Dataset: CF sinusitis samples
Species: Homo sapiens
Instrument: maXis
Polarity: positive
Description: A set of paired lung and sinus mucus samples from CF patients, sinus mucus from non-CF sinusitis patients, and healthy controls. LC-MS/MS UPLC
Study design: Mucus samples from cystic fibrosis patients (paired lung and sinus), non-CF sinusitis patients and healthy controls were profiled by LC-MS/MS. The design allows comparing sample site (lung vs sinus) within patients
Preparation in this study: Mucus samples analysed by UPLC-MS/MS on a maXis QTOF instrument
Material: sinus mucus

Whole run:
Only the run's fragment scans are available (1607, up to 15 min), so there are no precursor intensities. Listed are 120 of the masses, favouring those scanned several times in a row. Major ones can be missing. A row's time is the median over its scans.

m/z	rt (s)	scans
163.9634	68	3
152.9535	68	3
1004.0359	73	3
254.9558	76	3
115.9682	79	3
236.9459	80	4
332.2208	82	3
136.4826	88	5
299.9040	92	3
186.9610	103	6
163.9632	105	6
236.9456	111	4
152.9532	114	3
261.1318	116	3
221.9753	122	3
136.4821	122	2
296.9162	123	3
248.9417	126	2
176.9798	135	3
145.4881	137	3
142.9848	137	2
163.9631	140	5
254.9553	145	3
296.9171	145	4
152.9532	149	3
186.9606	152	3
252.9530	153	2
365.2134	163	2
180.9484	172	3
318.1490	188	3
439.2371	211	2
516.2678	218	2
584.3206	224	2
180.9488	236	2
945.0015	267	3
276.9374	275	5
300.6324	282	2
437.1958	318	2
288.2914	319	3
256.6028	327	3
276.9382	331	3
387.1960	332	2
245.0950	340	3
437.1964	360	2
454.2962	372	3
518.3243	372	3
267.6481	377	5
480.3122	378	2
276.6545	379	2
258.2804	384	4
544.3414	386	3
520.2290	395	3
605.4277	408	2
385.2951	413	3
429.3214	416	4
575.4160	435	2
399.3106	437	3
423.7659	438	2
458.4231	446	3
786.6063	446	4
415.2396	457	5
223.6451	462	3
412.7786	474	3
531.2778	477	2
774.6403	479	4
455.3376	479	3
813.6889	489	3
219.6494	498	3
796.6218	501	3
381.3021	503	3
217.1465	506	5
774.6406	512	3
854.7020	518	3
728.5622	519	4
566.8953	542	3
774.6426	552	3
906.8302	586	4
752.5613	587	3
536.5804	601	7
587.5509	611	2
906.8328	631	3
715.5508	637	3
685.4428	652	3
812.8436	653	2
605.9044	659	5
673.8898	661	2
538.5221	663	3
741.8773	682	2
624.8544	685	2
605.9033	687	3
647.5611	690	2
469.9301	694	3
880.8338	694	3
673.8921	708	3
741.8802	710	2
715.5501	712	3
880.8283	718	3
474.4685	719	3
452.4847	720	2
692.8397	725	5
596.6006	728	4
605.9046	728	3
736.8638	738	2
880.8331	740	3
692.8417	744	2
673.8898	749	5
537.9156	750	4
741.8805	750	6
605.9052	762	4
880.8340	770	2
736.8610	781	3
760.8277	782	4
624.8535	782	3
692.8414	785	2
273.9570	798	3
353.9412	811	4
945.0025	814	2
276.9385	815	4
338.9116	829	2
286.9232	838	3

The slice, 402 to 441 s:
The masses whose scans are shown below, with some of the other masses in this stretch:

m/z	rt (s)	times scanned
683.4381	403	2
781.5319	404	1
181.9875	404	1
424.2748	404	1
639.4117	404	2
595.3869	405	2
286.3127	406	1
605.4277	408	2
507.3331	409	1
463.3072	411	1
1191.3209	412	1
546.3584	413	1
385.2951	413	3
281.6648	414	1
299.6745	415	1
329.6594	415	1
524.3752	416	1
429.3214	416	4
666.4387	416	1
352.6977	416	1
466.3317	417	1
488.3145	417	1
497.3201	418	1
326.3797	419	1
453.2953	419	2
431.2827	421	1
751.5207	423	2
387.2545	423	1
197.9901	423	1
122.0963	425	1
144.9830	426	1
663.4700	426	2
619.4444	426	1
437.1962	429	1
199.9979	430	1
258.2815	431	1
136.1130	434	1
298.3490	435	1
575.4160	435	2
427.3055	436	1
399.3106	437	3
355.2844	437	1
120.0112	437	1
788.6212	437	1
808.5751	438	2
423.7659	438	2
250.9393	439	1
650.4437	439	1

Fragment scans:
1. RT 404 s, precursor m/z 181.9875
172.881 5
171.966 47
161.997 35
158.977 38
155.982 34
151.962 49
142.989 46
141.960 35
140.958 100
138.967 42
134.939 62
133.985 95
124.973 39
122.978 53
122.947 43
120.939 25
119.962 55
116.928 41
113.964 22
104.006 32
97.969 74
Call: Reads as inorganic or metal-containing ion.

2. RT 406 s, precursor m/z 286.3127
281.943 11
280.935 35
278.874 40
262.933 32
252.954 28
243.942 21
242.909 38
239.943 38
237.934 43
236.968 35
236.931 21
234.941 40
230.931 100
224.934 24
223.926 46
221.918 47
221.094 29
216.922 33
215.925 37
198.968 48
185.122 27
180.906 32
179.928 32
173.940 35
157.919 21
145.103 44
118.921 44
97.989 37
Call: Tentative composition C18H40NO+. Some main peaks are unassigned, so the spectrum may be mixed.

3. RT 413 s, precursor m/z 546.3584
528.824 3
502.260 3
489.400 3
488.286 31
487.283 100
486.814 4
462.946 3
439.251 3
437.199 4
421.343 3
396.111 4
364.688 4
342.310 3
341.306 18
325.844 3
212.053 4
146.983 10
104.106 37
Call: Likely the lipid LPC 18:0 (C26H54NO7P, [M+Na]+). This scan alone may not settle the call.
Annotated peaks: 146.983 C2H5NaO4P+; 341.306 C21H41O3+; 487.283 C23H45NaO7P+

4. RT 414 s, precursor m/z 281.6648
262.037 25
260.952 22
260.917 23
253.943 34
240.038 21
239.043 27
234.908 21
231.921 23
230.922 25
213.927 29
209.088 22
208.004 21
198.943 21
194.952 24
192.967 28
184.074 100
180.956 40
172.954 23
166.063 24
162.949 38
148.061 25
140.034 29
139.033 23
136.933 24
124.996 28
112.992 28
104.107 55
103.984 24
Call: No confident formula. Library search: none.

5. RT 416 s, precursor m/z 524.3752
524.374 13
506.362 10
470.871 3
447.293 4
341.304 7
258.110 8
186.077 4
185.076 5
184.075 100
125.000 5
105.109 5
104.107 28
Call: Appears at about the same time as scan 3, and together they fit one molecule, C26H54NO7P, as [M+Na]+ there and [M+H]+ here. Level 3: LPC 18:0 | C26H54NO7P | [M+H]+.
Annotated peaks: 104.107 C5H14NO+; 125.000 C2H6O4P+; 184.075 C5H15NO4P+; 506.362 C26H53NO6P+; 524.374 precursor

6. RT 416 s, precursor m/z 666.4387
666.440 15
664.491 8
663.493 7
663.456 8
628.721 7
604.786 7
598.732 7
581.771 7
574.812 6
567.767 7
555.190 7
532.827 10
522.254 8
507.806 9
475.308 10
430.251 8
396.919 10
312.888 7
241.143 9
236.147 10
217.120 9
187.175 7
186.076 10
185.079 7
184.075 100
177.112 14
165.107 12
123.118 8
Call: C33H65NO10P+; most likely C33H64NO10P as [M+H]+. No structure assigned.
Annotated peaks: 123.118 C9H15+; 184.075 C5H15NO4P+; 241.143 C13H21O4+; 666.440 precursor

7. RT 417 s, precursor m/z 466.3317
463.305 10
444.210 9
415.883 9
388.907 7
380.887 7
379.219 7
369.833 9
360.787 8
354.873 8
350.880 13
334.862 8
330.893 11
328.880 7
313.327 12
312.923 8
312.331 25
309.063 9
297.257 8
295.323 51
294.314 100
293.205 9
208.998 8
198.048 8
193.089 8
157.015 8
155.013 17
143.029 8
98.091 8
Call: Ion formula C23H49NO6P+; adduct and structure open.

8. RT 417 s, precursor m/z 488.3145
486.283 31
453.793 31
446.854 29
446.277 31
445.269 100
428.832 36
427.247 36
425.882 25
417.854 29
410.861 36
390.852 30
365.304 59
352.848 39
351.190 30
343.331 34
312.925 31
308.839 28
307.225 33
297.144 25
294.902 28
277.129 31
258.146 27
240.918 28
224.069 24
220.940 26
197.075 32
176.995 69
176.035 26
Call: Tentative composition C23H48NNaO6P+. This scan alone may not settle the call. Some main peaks are unassigned, so the spectrum may be mixed.

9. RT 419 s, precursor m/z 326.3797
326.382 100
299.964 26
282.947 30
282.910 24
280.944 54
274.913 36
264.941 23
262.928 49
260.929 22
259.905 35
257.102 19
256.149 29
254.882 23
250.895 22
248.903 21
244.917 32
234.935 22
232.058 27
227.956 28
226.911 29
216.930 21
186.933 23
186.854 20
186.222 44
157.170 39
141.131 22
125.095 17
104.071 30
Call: Ion formula C22H48N+; adduct and structure open. This scan alone may not settle the call. Some main peaks are unassigned, so the spectrum may be mixed.

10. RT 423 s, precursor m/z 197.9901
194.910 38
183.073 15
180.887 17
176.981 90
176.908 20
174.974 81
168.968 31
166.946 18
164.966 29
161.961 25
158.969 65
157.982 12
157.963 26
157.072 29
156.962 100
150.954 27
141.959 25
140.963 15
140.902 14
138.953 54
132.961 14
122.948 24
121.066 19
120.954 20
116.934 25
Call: Reads as inorganic or metal-containing ion.

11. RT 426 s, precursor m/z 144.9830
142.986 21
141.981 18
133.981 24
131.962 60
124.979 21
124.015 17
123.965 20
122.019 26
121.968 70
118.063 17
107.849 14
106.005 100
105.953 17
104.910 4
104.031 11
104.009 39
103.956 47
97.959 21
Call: Reads as inorganic or metal-containing ion.

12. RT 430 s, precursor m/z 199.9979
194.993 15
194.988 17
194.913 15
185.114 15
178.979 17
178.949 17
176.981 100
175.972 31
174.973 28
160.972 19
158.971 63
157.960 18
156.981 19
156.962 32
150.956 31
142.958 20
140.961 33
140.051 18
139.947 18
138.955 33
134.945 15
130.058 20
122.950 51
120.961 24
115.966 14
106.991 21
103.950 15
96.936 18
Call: Reads as inorganic or metal-containing ion.

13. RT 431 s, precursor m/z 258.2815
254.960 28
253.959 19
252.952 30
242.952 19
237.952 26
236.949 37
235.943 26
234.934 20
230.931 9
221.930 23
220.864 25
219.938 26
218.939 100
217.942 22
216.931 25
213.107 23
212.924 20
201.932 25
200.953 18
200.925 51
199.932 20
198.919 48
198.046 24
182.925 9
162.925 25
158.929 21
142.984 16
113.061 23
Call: Tentative composition C16H36NO+. Some main peaks are unassigned, so the spectrum may be mixed.

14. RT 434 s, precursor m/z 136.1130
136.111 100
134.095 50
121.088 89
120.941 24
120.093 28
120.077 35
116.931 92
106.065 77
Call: Ion formula C9H14N+; adduct and structure open. This scan alone may not settle the call.

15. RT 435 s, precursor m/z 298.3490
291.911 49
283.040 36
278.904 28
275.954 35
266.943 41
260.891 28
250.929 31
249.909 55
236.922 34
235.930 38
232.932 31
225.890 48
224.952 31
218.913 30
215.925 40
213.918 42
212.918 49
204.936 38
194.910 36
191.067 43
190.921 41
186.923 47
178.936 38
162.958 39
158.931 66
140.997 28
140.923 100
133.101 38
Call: Tentative composition C20H44N+. Some main peaks are unassigned, so the spectrum may be mixed.

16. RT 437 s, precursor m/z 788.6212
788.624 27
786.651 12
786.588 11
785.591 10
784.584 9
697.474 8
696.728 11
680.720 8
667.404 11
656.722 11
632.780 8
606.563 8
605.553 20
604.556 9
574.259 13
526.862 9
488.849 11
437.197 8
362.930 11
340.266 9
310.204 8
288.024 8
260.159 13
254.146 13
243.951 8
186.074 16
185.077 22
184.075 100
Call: phosphatidylcholine; PC 36:1; C44H86NO8P; [M+H]+. Only the total of carbons and double bonds is known.
Annotated peaks: 184.075 C5H15NO4P+; 310.204 C17H28NO4+; 340.266 C23H34NO+; 605.553 C39H73O4+; 788.624 precursor

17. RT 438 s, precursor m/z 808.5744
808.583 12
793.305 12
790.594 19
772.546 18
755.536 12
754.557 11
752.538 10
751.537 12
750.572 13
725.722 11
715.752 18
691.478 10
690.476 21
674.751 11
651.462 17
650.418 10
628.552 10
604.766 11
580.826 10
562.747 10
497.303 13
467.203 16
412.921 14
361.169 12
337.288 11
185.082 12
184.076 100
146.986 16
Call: C42H83NO11P+; most likely C42H82NO11P as [M+H]+. No structure assigned.

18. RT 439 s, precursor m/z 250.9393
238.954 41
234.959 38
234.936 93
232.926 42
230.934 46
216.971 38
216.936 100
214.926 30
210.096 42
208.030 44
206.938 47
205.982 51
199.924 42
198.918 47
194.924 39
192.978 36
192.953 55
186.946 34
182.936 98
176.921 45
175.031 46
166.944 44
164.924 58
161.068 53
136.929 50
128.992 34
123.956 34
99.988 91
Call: Reads as inorganic or metal-containing ion.

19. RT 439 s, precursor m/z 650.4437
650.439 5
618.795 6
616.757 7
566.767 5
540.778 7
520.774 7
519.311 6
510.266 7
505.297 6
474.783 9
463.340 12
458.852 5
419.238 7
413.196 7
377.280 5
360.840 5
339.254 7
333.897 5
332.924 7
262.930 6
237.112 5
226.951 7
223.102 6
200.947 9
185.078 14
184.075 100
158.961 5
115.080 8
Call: Likely the lipid PC 25:1;O (C33H64NO9P, [M+H]+).
Annotated peaks: 184.075 C5H15NO4P+; 339.254 C20H35O4+; 413.196 C17H34O9P+; 505.297 C25H46O8P+; 519.311 C26H48O8P+

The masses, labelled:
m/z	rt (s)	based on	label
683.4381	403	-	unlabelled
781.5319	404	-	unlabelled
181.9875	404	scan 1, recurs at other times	probably an inorganic or metal-containing ion (perhaps background, or a peak's tail)
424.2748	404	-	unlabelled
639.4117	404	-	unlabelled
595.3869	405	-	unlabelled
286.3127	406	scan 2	tentatively C18H40NO+ (the spectrum may be mixed)
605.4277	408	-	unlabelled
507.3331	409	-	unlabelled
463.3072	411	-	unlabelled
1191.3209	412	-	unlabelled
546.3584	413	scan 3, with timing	probably [M+Na]+ of the molecule that gives 524.3752 (LPC 18:0)
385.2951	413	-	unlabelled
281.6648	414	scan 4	unlabelled
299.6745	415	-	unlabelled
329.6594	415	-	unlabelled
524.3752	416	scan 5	LPC 18:0, C26H54NO7P [M+H]+
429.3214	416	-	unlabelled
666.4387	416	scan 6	probably C33H64NO10P [M+H]+
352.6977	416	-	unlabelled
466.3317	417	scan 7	probably C23H49NO6P+
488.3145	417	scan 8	tentatively C23H48NNaO6P+ (the spectrum may be mixed)
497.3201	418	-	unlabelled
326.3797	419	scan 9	probably C22H48N+ (the spectrum may be mixed)
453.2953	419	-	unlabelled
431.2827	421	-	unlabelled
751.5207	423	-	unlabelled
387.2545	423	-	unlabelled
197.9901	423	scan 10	probably an inorganic or metal-containing ion
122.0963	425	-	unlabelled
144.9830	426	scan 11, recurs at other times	probably an inorganic or metal-containing ion (perhaps background, or a peak's tail)
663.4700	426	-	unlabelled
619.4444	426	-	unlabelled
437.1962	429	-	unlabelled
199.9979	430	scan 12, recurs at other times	probably an inorganic or metal-containing ion (perhaps background, or a peak's tail)
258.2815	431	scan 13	tentatively C16H36NO+ (the spectrum may be mixed)
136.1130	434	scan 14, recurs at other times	probably C9H14N+ (perhaps background, or a peak's tail)
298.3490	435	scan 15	tentatively C20H44N+ (the spectrum may be mixed)
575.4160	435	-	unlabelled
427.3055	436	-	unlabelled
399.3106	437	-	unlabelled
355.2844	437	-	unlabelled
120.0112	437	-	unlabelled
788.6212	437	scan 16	PC 36:1, C44H86NO8P [M+H]+
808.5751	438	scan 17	probably C42H82NO11P [M+H]+
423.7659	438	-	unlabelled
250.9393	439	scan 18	probably an inorganic or metal-containing ion
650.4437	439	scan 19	likely PC 25:1;O, C33H64NO9P [M+H]+

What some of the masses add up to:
- At 416 s, 2 masses probably come from one molecule, LPC 18:0 (C26H54NO7P): 524.3752 [M+H]+ and 546.3584 [M+Na]+.